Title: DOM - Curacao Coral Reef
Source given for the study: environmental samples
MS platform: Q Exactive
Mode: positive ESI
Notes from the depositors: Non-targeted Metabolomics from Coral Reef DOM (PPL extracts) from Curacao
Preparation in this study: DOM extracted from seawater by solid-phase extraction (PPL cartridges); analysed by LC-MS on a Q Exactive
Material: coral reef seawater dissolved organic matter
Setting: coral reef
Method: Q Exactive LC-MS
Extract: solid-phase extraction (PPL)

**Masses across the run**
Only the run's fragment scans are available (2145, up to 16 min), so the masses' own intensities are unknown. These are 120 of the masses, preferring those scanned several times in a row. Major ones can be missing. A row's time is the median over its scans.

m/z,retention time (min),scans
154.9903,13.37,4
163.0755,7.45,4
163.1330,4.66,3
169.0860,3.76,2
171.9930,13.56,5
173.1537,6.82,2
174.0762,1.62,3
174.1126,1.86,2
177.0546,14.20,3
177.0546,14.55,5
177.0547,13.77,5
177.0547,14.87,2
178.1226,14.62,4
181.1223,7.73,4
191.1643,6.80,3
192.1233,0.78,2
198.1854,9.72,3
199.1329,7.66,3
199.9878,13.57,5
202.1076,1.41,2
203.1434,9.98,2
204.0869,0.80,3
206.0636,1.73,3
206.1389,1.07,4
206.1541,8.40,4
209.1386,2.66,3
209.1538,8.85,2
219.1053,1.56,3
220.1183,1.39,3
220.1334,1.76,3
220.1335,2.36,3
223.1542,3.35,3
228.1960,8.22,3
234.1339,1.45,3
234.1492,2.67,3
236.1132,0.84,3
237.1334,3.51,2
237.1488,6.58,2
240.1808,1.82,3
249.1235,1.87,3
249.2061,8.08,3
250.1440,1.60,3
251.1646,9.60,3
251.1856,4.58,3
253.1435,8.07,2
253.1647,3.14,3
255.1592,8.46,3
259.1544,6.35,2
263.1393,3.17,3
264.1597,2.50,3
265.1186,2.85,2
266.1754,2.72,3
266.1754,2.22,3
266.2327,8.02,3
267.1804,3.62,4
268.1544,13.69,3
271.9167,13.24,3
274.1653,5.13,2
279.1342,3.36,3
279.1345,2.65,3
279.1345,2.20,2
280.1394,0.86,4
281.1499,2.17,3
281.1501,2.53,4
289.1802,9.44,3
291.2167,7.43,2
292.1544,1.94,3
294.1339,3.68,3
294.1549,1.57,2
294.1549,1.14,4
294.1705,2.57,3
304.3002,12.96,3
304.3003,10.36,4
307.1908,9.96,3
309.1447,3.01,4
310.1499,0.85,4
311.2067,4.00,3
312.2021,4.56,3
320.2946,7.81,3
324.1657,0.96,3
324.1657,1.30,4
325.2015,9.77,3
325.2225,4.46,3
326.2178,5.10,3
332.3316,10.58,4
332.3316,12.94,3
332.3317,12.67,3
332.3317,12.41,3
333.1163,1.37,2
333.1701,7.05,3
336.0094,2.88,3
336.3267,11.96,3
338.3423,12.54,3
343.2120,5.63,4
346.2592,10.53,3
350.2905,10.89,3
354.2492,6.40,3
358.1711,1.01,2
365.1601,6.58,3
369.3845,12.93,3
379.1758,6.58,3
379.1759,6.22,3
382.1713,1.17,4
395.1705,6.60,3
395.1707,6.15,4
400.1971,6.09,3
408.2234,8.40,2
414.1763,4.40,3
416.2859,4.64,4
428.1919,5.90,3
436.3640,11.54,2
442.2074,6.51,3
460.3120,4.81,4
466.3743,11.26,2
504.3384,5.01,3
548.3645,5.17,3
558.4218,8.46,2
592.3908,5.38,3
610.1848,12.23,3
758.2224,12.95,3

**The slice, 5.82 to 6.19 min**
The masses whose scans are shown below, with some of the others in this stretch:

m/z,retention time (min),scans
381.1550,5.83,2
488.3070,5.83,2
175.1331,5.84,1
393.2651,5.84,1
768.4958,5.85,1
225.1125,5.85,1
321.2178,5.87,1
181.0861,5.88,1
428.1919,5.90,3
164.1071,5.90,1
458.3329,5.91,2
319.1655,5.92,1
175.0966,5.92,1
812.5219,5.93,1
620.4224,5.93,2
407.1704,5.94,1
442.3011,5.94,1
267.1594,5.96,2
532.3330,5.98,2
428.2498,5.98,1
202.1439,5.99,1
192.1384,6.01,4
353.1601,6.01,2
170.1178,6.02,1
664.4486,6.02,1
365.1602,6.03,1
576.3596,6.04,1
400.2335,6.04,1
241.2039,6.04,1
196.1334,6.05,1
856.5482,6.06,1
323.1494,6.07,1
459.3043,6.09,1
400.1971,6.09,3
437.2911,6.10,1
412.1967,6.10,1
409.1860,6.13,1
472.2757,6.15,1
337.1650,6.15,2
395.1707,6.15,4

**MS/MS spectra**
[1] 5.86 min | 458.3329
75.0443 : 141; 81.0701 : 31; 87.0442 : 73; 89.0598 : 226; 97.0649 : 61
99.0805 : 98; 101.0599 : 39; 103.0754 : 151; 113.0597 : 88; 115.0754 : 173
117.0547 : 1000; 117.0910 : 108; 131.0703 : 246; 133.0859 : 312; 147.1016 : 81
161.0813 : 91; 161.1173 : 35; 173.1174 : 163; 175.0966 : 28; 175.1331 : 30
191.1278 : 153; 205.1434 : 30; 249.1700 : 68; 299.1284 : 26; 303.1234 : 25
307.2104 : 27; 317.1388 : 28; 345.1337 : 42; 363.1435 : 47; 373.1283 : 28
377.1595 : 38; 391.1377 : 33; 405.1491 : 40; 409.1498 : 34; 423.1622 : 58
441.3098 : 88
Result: C21H48NO9+; most likely C21H44O9 as [M+NH4]+. No structure assigned.
Fragment ions: 75.0443 = C3H7O2+ | 87.0442 = C4H7O2+ | 89.0598 = C4H9O2+ | 97.0649 = C6H9O+ | 99.0805 = C6H11O+ | 103.0754 = C5H11O2+ | 113.0597 = C6H9O2+ | 115.0754 = C6H11O2+ | 117.0547 = C5H9O3+ | 117.0910 = C6H13O2+ | 131.0703 = C6H11O3+ | 133.0859 = C6H13O3+ | 147.1016 = C7H15O3+ | 161.0813 = C7H13O4+ | 173.1174 = C9H17O3+ | 191.1278 = C9H19O4+ | 249.1700 = C12H25O5+

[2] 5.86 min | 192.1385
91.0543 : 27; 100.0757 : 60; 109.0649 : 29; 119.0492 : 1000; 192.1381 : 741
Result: Ion formula C12H18NO+; adduct and structure open.
Fragment ions: 100.0757 = C5H10NO+ (C7H8 lost) | 119.0492 = C8H7O+ (C4H11N lost) | 192.1381 = C12H18NO+ precursor

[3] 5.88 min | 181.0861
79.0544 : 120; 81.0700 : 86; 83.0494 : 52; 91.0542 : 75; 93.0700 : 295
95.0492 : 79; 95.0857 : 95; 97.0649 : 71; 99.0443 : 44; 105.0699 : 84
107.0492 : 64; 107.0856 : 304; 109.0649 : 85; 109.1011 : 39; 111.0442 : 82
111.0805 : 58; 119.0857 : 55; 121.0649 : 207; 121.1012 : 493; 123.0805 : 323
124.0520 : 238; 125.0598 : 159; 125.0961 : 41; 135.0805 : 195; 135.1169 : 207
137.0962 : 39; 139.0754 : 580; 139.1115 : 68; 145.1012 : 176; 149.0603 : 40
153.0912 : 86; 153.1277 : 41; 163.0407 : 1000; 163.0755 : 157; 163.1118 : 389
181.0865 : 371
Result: C10H13O3+; most likely C10H12O3 as [M+H]+. No structure assigned.
Fragment ions: 79.0544 = C6H7+ | 81.0700 = C6H9+ | 83.0494 = C5H7O+ (C5H6O2 lost) | 91.0542 = C7H7+ (C3H6O3 lost) | 93.0700 = C7H9+ (C3H4O3 lost) | 95.0492 = C6H7O+ (C4H6O2 lost) | 95.0857 = C7H11+ (C3H2O3 lost) | 97.0649 = C6H9O+ (C4H4O2 lost) | 99.0443 = C5H7O2+ (C5H6O lost) | 105.0699 = C8H9+ (C2H4O3 lost) | 107.0492 = C7H7O+ (C3H6O2 lost) | 107.0856 = C8H11+ (C2H2O3 lost) | 109.0649 = C7H9O+ (C3H4O2 lost) | 111.0442 = C6H7O2+ (C4H6O lost) | 111.0805 = C7H11O+ (C3H2O2 lost) | 119.0857 = C9H11+ (CH2O3 lost) | 121.0649 = C8H9O+ (C2H4O2 lost) | 123.0805 = C8H11O+ (C2H2O2 lost) | 124.0520 = C7H8O2+• | 125.0598 = C7H9O2+ (C3H4O lost) | 125.0961 = C8H13O+ (C2O2 lost) | 135.0805 = C9H11O+ (CH2O2 lost) | 139.0754 = C8H11O2+ (C2H2O lost) | 153.0912 = C9H13O2+ (CO lost) | 163.0755 = C10H11O2+ (H2O lost) | 181.0865 = C10H13O3+ precursor

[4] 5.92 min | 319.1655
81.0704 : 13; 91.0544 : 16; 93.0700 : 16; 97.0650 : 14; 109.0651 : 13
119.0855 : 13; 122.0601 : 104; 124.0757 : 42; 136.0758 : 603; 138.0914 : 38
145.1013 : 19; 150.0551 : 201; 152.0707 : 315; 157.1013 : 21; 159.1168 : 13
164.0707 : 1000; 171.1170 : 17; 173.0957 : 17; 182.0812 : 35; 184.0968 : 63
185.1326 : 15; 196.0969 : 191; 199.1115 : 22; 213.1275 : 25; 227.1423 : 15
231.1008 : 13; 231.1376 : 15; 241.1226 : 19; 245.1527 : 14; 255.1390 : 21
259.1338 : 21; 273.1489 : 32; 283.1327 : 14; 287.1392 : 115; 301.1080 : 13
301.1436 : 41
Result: C17H23N2O4+; most likely C17H22N2O4 as [M+H]+. No structure assigned.
Fragment ions: 122.0601 = C7H8NO+ | 124.0757 = C7H10NO+ | 136.0758 = C8H10NO+ | 150.0551 = C8H8NO2+ | 152.0707 = C8H10NO2+ | 164.0707 = C9H10NO2+ | 184.0968 = C9H14NO3+ | 196.0969 = C10H14NO3+ | 287.1392 = C16H19N2O3+ (CH4O lost)

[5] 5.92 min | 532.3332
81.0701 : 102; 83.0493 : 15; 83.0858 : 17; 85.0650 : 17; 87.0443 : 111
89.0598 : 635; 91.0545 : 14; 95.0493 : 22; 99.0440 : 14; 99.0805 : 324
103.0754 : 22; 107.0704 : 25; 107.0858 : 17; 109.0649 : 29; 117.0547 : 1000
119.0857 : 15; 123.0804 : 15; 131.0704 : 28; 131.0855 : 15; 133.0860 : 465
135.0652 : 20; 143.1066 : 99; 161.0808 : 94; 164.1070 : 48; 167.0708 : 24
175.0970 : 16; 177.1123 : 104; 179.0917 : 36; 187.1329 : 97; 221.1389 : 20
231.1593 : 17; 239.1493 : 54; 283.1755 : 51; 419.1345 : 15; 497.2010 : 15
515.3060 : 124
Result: C23H50NO12+; most likely C23H46O12 as [M+NH4]+. No structure assigned.
Fragment ions: 81.0701 = C6H9+ | 87.0443 = C4H7O2+ | 89.0598 = C4H9O2+ | 99.0805 = C6H11O+ | 117.0547 = C5H9O3+ | 133.0860 = C6H13O3+ | 143.1066 = C8H15O2+ | 161.0808 = C7H13O4+ | 164.1070 = C10H14NO+ | 177.1123 = C8H17O4+ | 187.1329 = C10H19O3+ | 239.1493 = C10H23O6+ | 283.1755 = C12H27O7+ | 515.3060 = C23H47O12+ (NH3 lost)

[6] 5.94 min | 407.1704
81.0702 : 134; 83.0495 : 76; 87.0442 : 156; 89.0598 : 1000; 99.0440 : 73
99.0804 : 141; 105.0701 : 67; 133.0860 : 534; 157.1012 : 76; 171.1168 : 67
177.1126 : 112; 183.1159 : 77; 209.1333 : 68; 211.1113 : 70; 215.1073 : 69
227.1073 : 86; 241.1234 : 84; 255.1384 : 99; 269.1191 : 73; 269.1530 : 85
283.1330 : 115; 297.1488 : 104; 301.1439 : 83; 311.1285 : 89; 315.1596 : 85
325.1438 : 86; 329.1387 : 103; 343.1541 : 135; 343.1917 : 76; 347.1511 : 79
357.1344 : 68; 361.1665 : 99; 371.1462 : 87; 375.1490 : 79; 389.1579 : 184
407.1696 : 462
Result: C21H27O8+; most likely C21H26O8 as [M+H]+. No structure assigned.
Fragment ions: 81.0702 = C6H9+ | 83.0495 = C5H7O+ | 87.0442 = C4H7O2+ | 89.0598 = C4H9O2+ | 99.0440 = C5H7O2+ | 99.0804 = C6H11O+ | 105.0701 = C8H9+ | 133.0860 = C6H13O3+ | 157.1012 = C12H13+ | 171.1168 = C13H15+ | 177.1126 = C8H17O4+ | 209.1333 = C16H17+ | 211.1113 = C15H15O+ | 215.1073 = C14H15O2+ | 227.1073 = C15H15O2+ | 241.1234 = C16H17O2+ | 255.1384 = C17H19O2+ | 269.1530 = C18H21O2+ | 283.1330 = C18H19O3+ | 297.1488 = C19H21O3+ | 301.1439 = C18H21O4+ | 311.1285 = C19H19O4+ | 315.1596 = C19H23O4+ (C2H4O4 lost) | 325.1438 = C20H21O4+ | 329.1387 = C19H21O5+ (C2H6O3 lost) | 343.1541 = C20H23O5+ (CH2O2 + H2O lost) | 357.1344 = C20H21O6+ | 407.1696 = C21H27O8+ precursor

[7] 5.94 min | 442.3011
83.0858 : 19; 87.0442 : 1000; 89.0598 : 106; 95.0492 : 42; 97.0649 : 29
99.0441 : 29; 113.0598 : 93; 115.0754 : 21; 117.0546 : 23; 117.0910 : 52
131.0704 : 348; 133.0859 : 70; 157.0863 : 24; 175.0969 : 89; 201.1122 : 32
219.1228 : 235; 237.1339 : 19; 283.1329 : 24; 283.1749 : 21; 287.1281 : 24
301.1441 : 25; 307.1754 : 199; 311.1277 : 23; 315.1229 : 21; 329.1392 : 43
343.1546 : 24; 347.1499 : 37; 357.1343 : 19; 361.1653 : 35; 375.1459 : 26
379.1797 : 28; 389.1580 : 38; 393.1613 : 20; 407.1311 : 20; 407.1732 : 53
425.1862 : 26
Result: C20H44NO9+; most likely C20H40O9 as [M+NH4]+. No structure assigned.
Fragment ions: 87.0442 = C4H7O2+ | 89.0598 = C4H9O2+ | 95.0492 = C6H7O+ | 113.0598 = C6H9O2+ | 117.0910 = C6H13O2+ | 131.0704 = C6H11O3+ | 133.0859 = C6H13O3+ | 175.0969 = C8H15O4+ | 219.1228 = C10H19O5+

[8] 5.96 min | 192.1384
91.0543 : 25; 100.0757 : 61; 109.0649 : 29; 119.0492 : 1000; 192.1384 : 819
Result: Ion formula C12H18NO+; adduct and structure open. Class: Benzene and substituted derivatives.
Fragment ions: 100.0757 = C5H10NO+ (C7H8 lost) | 119.0492 = C8H7O+ (C4H11N lost) | 192.1384 = C12H18NO+ precursor

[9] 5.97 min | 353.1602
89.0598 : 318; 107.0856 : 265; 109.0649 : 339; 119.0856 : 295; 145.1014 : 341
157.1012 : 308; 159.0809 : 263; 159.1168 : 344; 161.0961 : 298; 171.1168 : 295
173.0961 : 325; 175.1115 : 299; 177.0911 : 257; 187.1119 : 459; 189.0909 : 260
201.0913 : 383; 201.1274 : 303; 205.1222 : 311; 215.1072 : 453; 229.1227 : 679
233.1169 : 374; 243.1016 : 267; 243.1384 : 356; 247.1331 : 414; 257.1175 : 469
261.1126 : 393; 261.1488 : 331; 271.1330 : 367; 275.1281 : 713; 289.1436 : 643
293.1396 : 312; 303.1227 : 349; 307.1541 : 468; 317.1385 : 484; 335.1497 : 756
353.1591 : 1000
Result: C18H25O7+; most likely C18H24O7 as [M+H]+. No structure assigned.
Fragment ions: 89.0598 = C4H9O2+ | 107.0856 = C8H11+ | 109.0649 = C7H9O+ | 119.0856 = C9H11+ | 145.1014 = C11H13+ | 157.1012 = C12H13+ | 159.0809 = C11H11O+ | 159.1168 = C12H15+ | 161.0961 = C11H13O+ | 171.1168 = C13H15+ | 173.0961 = C12H13O+ | 175.1115 = C12H15O+ | 177.0911 = C11H13O2+ | 187.1119 = C13H15O+ | 189.0909 = C12H13O2+ | 201.0913 = C13H13O2+ | 201.1274 = C14H17O+ | 205.1222 = C13H17O2+ | 215.1072 = C14H15O2+ | 229.1227 = C15H17O2+ | 233.1169 = C14H17O3+ | 243.1016 = C15H15O3+ | 243.1384 = C16H19O2+ | 247.1331 = C15H19O3+ | 257.1175 = C16H17O3+ | 261.1126 = C15H17O4+ (C3H8O3 lost) | 261.1488 = C16H21O3+ (C2H4O4 lost) | 271.1330 = C17H19O3+ | 275.1281 = C16H19O4+ (C2H6O3 lost) | 289.1436 = C17H21O4+ (CH2O2 + H2O lost) | 303.1227 = C17H19O5+ | 307.1541 = C17H23O5+ (CH2O2 lost) | 317.1385 = C18H21O5+ (2 H2O lost) | 335.1497 = C18H23O6+ (H2O lost) | 353.1591 = C18H25O7+ precursor

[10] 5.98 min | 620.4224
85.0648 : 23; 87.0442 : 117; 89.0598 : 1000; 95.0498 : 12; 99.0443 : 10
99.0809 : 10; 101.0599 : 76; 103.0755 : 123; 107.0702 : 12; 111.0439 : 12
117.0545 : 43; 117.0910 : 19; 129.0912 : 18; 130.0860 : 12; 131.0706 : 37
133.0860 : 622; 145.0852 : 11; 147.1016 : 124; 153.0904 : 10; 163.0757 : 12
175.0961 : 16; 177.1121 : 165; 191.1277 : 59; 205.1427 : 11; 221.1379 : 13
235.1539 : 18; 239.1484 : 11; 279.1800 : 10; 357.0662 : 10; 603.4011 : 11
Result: C28H62NO13+; most likely C28H58O13 as [M+NH4]+. No structure assigned. Class: Organooxygen compounds.
Fragment ions: 87.0442 = C4H7O2+ | 89.0598 = C4H9O2+ | 101.0599 = C5H9O2+ | 103.0755 = C5H11O2+ | 117.0545 = C5H9O3+ | 133.0860 = C6H13O3+ | 147.1016 = C7H15O3+ | 177.1121 = C8H17O4+ | 191.1277 = C9H19O4+

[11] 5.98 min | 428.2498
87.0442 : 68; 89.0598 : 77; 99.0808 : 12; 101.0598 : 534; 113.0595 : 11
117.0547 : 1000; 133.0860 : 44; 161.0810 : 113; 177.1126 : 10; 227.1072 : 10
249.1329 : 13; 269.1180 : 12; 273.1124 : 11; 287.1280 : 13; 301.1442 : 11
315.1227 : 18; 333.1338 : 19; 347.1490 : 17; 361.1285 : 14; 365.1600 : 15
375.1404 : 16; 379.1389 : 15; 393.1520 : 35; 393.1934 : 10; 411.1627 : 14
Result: C18H38NO10+; most likely C18H34O10 as [M+NH4]+. No structure assigned.
Chance of each structure for C18H34O10 [M+NH4]+: COC(=O)COCCOCCOCCOCCOCCOCCOCC(C)=O (in silico), p=7% | CCOC(=O)CCOCCOCCOCCOCCOCCOCC(=O)OC, p=6% | none of these, p=87%
Fragment ions: 87.0442 = C4H7O2+ | 89.0598 = C4H9O2+ | 101.0598 = C5H9O2+ | 117.0547 = C5H9O3+ | 133.0860 = C6H13O3+ | 161.0810 = C7H13O4+

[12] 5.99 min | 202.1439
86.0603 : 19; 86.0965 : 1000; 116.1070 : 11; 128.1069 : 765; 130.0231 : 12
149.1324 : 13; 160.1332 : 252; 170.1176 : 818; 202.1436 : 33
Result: Ion formula C10H20NO3+; adduct and structure open. Class: Carboxylic acids and derivatives.
Fragment ions: 86.0965 = C5H12N+ | 128.1069 = C7H14NO+ (C3H6O2 lost) | 160.1332 = C8H18NO2+ (C2H2O lost) | 170.1176 = C9H16NO2+ (CH4O lost) | 202.1436 = C10H20NO3+ precursor

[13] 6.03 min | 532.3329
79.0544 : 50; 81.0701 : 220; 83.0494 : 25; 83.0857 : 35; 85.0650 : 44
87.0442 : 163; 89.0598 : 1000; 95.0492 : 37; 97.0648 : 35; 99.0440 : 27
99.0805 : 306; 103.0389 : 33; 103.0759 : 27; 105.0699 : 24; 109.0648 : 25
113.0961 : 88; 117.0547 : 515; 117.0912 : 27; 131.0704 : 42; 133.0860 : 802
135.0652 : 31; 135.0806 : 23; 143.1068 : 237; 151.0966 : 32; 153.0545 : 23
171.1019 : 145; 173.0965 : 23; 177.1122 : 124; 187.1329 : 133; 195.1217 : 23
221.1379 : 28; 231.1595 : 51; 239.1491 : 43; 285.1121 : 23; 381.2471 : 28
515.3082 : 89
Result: C23H50NO12+; most likely C23H46O12 as [M+NH4]+. No structure assigned.
Fragment ions: 79.0544 = C6H7+ | 81.0701 = C6H9+ | 85.0650 = C5H9O+ | 87.0442 = C4H7O2+ | 89.0598 = C4H9O2+ | 99.0805 = C6H11O+ | 113.0961 = C7H13O+ | 117.0547 = C5H9O3+ | 131.0704 = C6H11O3+ | 133.0860 = C6H13O3+ | 143.1068 = C8H15O2+ | 171.1019 = C9H15O3+ | 177.1122 = C8H17O4+ | 187.1329 = C10H19O3+ | 231.1595 = C12H23O4+ | 239.1491 = C10H23O6+

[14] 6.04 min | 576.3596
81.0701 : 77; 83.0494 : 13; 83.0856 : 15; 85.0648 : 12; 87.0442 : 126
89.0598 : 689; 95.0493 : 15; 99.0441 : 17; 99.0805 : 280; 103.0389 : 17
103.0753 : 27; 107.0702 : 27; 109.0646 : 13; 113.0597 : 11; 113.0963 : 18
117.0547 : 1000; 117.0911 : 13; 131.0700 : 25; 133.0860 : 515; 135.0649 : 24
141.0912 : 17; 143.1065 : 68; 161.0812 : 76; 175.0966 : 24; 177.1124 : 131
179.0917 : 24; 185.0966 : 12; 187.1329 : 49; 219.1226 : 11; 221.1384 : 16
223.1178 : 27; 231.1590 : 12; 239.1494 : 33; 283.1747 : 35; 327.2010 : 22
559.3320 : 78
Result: C25H54NO13+; most likely C25H50O13 as [M+NH4]+. No structure assigned.
Fragment ions: 81.0701 = C6H9+ | 87.0442 = C4H7O2+ | 89.0598 = C4H9O2+ | 99.0805 = C6H11O+ | 117.0547 = C5H9O3+ | 133.0860 = C6H13O3+ | 143.1065 = C8H15O2+ | 161.0812 = C7H13O4+ | 177.1124 = C8H17O4+ | 187.1329 = C10H19O3+ | 559.3320 = C25H51O13+ (NH3 lost)

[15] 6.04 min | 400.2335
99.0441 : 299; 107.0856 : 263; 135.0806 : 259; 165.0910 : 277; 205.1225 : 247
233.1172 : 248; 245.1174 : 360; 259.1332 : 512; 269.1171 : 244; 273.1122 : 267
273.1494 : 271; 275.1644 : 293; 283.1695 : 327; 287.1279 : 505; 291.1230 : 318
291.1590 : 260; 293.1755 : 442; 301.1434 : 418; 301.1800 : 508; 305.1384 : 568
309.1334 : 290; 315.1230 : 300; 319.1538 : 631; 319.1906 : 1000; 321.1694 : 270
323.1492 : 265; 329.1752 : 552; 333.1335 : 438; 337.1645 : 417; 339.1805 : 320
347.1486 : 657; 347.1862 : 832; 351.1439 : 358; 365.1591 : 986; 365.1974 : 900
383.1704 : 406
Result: C20H34NO7+; most likely C20H30O7 as [M+NH4]+. No structure assigned.
Fragment ions: 99.0441 = C5H7O2+ | 107.0856 = C8H11+ | 135.0806 = C9H11O+ | 165.0910 = C10H13O2+ | 205.1225 = C13H17O2+ | 269.1171 = C17H17O3+ | 273.1494 = C17H21O3+ | 275.1644 = C17H23O3+ | 283.1695 = C19H23O2+ | 287.1279 = C17H19O4+ | 291.1590 = C17H23O4+ | 293.1755 = C17H25O4+ | 301.1434 = C18H21O4+ | 301.1800 = C19H25O3+ | 305.1384 = C17H21O5+ | 319.1538 = C18H23O5+ | 319.1906 = C19H27O4+ | 321.1694 = C18H25O5+ | 323.1492 = C17H23O6+ | 329.1752 = C20H25O4+ | 337.1645 = C18H25O6+ | 339.1805 = C18H27O6+ (C2H7NO lost) | 347.1862 = C20H27O5+ (2 H2O + NH3 lost)

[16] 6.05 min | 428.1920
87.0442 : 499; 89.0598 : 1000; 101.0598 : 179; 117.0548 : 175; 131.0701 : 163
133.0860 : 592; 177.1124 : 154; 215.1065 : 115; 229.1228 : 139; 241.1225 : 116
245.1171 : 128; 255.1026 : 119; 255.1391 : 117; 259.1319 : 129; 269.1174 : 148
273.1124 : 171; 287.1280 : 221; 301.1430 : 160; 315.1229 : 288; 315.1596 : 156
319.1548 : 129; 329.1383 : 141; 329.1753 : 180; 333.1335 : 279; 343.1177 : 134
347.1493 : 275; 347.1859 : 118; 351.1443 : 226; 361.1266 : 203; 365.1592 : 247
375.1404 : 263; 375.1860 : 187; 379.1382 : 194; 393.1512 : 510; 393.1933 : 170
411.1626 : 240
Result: C20H30NO9+; most likely C20H26O9 as [M+NH4]+. No structure assigned.
Fragment ions: 87.0442 = C4H7O2+ | 89.0598 = C4H9O2+ | 101.0598 = C5H9O2+ | 117.0548 = C5H9O3+ | 131.0701 = C6H11O3+ | 133.0860 = C6H13O3+ | 177.1124 = C8H17O4+ | 215.1065 = C14H15O2+ | 229.1228 = C15H17O2+ | 245.1171 = C15H17O3+ | 269.1174 = C17H17O3+ | 287.1280 = C17H19O4+ | 301.1430 = C18H21O4+ | 315.1229 = C18H19O5+ | 315.1596 = C19H23O4+ | 319.1548 = C18H23O5+ | 329.1383 = C19H21O5+ | 333.1335 = C18H21O6+ | 343.1177 = C19H19O6+ | 347.1493 = C19H23O6+ | 351.1443 = C18H23O7+ (C2H7NO2 lost) | 365.1592 = C19H25O7+ (CH5NO2 lost) | 379.1382 = C19H23O8+

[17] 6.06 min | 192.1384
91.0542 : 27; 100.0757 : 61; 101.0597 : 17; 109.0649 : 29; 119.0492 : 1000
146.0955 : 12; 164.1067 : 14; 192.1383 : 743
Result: Ion formula C12H18NO+; adduct and structure open.
Fragment ions: 100.0757 = C5H10NO+ (C7H8 lost) | 119.0492 = C8H7O+ (C4H11N lost) | 192.1383 = C12H18NO+ precursor

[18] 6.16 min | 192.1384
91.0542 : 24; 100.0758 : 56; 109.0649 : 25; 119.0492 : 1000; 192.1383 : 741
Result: Ion formula C12H18NO+; adduct and structure open. Class: Benzene and substituted derivatives.
Fragment ions: 100.0758 = C5H10NO+ (C7H8 lost) | 119.0492 = C8H7O+ (C4H11N lost) | 192.1383 = C12H18NO+ precursor

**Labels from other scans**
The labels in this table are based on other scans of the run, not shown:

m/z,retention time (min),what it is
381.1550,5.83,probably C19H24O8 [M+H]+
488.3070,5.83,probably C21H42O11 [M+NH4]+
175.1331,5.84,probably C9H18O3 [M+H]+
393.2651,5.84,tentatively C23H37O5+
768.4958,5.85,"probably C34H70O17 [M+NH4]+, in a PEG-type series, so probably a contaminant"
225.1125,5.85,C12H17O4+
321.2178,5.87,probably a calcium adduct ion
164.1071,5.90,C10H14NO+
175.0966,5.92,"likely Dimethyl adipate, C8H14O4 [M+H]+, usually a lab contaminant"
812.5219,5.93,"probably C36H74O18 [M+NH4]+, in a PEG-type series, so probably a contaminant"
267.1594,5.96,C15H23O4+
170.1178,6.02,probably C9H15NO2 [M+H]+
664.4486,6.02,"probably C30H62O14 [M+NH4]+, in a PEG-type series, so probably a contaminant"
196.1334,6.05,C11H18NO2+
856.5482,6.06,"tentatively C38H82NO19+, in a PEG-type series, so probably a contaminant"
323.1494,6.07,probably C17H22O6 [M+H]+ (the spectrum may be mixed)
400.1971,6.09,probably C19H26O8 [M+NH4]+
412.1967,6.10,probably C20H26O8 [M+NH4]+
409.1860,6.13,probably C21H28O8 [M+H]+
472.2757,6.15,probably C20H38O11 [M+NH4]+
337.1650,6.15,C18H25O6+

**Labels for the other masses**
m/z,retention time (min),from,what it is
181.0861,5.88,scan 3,probably C10H12O3 [M+H]+
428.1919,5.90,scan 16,probably C20H26O9 [M+NH4]+
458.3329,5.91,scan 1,probably C21H44O9 [M+NH4]+
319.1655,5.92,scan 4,probably C17H22N2O4 [M+H]+
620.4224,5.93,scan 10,"probably C28H58O13 [M+NH4]+, in a PEG-type series, so probably a contaminant"
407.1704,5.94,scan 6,probably C21H26O8 [M+H]+
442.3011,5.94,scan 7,probably C20H40O9 [M+NH4]+
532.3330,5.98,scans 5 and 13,probably C23H46O12 [M+NH4]+
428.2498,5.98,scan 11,probably C18H34O10 [M+NH4]+
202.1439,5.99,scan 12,C10H20NO3+
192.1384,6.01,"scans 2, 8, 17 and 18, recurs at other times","C12H18NO+ (perhaps background, or a peak's tail)"
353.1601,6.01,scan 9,probably C18H24O7 [M+H]+
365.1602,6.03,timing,probably [M+H-H2O]+ of the molecule that gives 400.1971 (C19H26O8)
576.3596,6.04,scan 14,probably C25H50O13 [M+NH4]+
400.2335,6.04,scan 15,probably C20H30O7 [M+NH4]+
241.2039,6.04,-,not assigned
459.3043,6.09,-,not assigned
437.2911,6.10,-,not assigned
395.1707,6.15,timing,probably [M+H]+ of the molecule that gives 412.1967 (C20H26O8)

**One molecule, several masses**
- At 6.09 min, 2 masses probably come from one molecule, C19H26O8: 400.1971 [M+NH4]+ and 365.1602 [M+H-H2O]+.
- At 6.10 min, 2 masses probably come from one molecule, C20H26O8: 412.1967 [M+NH4]+ and 395.1707 [M+H]+.